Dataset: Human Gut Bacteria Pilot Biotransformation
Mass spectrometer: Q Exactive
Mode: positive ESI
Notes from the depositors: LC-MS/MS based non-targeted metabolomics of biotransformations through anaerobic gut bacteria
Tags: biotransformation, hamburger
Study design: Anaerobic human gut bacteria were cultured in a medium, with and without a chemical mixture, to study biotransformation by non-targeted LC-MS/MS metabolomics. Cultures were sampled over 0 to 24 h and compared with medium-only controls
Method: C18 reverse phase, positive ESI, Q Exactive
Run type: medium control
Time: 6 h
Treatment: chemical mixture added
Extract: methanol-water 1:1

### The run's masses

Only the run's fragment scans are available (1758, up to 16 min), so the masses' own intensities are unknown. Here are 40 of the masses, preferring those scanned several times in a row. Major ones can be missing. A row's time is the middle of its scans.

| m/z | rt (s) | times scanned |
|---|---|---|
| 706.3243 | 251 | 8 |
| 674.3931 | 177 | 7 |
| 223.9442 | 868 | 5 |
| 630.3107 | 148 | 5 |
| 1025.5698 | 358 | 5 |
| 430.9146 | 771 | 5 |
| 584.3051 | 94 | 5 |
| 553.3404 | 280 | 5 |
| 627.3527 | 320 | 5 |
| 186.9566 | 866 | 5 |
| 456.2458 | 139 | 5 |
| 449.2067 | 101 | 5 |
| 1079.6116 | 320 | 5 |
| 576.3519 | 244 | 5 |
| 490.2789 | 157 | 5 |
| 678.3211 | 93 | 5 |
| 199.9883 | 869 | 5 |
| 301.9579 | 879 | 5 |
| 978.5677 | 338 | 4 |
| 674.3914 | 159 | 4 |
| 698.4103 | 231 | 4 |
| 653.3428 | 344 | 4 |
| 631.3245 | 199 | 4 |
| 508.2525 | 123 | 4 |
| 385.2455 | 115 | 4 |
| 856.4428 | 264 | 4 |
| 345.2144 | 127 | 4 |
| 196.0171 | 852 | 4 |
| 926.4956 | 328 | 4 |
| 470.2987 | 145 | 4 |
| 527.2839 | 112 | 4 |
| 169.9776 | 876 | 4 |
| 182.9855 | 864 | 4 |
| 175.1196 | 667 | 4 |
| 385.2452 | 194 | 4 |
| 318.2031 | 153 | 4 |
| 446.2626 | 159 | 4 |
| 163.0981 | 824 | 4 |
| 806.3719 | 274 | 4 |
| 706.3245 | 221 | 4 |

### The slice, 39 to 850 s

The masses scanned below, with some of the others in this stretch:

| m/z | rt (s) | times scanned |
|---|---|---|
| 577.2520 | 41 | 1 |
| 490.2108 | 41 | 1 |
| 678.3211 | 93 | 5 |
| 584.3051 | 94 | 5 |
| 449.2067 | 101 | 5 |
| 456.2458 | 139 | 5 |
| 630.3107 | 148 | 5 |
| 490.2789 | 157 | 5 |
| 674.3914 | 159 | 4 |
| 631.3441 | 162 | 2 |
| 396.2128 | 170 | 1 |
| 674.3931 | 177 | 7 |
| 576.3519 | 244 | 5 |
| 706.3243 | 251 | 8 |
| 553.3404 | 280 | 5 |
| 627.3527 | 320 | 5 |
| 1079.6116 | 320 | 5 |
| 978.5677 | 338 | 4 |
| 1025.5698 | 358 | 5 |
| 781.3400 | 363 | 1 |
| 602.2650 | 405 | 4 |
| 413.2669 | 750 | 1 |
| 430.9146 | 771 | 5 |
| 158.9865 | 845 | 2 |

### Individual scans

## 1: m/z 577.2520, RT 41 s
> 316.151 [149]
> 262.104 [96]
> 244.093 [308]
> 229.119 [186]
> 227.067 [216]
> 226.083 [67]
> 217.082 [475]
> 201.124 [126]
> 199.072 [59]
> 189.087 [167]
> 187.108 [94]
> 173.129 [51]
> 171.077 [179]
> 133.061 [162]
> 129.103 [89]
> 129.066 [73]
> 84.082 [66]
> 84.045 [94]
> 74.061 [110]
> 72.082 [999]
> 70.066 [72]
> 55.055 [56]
Fragments with one fitting formula: 173.129 C8H17N2O2+, 171.077 C7H11N2O3+, 129.103 C6H13N2O+, 129.066 C5H9N2O2+, 84.045 C4H6NO+.

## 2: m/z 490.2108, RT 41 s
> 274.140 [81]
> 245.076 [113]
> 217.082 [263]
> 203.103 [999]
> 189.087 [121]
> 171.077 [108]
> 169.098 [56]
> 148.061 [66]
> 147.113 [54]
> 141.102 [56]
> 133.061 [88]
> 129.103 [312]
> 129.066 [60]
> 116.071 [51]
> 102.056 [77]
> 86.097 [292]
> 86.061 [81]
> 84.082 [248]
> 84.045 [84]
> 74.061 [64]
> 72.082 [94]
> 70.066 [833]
Fragments with one fitting formula: 171.077 C7H11N2O3+, 169.098 C8H13N2O2+, 148.061 C5H10NO4+, 147.113 C6H15N2O2+, 141.102 C7H13N2O+, 129.103 C6H13N2O+, 129.066 C5H9N2O2+, 116.071 C5H10NO2+, 102.056 C4H8NO2+, 86.061 C4H8NO+.

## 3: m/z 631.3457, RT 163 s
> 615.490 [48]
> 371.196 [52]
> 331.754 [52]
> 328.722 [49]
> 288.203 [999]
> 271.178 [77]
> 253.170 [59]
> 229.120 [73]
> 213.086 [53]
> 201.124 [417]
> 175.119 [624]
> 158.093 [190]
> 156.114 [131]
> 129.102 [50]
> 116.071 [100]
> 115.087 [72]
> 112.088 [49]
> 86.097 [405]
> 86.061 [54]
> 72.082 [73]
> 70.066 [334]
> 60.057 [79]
Fragments with one fitting formula: 158.093 C6H12N3O2+, 156.114 C7H14N3O+, 129.102 C6H13N2O+, 116.071 C5H10NO2+, 115.087 C5H11N2O+, 86.097 C5H12N+, 86.061 C4H8NO+. Often a marker: 86.097 (leucine or isoleucine immonium); isomers are possible.

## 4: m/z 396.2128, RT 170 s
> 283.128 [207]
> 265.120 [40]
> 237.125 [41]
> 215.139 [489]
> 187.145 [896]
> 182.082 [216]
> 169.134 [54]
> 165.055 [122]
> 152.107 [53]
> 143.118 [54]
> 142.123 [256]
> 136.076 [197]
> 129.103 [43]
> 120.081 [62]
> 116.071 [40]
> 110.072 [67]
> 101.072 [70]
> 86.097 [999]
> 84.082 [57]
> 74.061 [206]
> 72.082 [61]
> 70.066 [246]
C19H30N3O6+; most likely C19H29N3O6 as [M+H]+. No structure assigned. (p = 0.98). Likely class: Polypeptides.
Fragment ions:
265.120: C13H17N2O4+
237.125: C12H17N2O3+
215.139: C10H19N2O3+
187.145: C9H19N2O2+
182.082: C9H12NO3+
169.134: C9H17N2O+
165.055: C9H9O3+
152.107: C9H14NO+
143.118: C7H15N2O+
142.123: C8H16NO+
136.076: C8H10NO+
129.103: C6H13N2O+
120.081: C8H10N+
116.071: C5H10NO2+
110.072: C5H8N3+
101.072: C4H9N2O+
86.097: C5H12N+
84.082: C5H10N+
74.061: C3H8NO+
72.082: C4H10N+
70.066: C4H8N+
Ranked candidates for C19H29N3O6 [M+H]+:
0.27 Thr-Leu-Tyr, CC(C)CC(NC(=O)C(N)C(C)O)C(=O)NC(Cc1ccc(O)cc1)C(=O)O
0.11 Thr-Ile-Tyr, CCC(C)C(NC(=O)C(N)C(C)O)C(=O)NC(Cc1ccc(O)cc1)C(=O)O
0.62 none of these

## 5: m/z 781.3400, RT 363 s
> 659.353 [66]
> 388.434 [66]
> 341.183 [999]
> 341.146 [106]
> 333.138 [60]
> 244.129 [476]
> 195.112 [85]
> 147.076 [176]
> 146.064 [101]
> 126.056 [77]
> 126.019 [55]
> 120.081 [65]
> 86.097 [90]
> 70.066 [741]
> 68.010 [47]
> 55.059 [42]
Fragments with one fitting formula: 147.076 C5H11N2O3+, 126.019 C5H4NO3+, 120.081 C8H10N+.

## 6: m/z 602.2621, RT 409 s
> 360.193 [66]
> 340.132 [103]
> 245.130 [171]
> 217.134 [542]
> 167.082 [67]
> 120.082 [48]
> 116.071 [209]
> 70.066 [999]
Fragments with one fitting formula: 167.082 C8H11N2O2+, 116.071 C5H10NO2+.

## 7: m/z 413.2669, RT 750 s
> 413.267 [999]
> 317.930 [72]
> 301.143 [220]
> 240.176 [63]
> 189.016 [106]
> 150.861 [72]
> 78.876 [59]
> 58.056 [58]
Tentatively Dioctyl Phthalate, CCCCCCCCOC(=O)c1ccccc1C(=O)OCCCCCCCC or a related isomer (C24H38O4, [M+Na]+). (p = 0.56). Likely class: Benzene and substituted derivatives.
Fragment ions:
413.267: precursor
301.143: C16H22NaO4+
189.016: C8H6NaO4+

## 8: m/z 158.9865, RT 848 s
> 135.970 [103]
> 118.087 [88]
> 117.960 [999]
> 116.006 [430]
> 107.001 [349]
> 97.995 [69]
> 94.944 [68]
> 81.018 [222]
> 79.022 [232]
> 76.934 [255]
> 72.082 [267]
Reads as inorganic or metal-containing ion. A better scan would help confirm this. (p = 0.78)

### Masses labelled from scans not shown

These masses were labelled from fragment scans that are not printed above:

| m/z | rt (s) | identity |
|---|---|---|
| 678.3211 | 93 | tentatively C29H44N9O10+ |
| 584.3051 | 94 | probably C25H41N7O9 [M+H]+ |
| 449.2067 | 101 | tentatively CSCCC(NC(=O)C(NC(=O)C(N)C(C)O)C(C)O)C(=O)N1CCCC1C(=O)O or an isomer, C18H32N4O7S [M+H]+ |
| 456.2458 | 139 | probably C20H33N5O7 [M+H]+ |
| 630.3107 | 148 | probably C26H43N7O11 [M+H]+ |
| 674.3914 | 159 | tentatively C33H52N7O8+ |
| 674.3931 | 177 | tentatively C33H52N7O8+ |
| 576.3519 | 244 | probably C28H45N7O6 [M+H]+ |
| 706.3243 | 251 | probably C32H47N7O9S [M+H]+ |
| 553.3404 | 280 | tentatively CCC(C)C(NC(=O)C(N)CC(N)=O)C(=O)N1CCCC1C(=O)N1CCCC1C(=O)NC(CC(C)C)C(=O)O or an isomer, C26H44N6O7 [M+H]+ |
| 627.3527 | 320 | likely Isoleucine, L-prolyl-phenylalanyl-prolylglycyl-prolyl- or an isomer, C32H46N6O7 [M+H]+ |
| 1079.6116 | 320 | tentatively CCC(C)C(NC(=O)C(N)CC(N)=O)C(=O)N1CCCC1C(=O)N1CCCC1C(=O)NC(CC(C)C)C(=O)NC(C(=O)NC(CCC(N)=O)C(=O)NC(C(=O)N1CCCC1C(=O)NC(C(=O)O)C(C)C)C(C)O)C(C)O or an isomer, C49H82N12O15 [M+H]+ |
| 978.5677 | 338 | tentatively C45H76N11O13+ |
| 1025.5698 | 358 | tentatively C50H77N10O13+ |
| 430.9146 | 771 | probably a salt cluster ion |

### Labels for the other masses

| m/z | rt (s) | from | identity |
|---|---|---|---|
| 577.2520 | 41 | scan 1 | unknown |
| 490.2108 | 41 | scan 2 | unknown |
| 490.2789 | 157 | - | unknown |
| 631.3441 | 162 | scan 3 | unknown |
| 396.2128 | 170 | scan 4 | probably C19H29N3O6 [M+H]+ |
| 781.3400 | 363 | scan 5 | unknown |
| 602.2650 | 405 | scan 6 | unknown |
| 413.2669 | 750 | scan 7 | tentatively Dioctyl Phthalate or an isomer, C24H38O4 [M+Na]+, usually a lab contaminant |
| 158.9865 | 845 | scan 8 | probably an inorganic or metal-containing ion |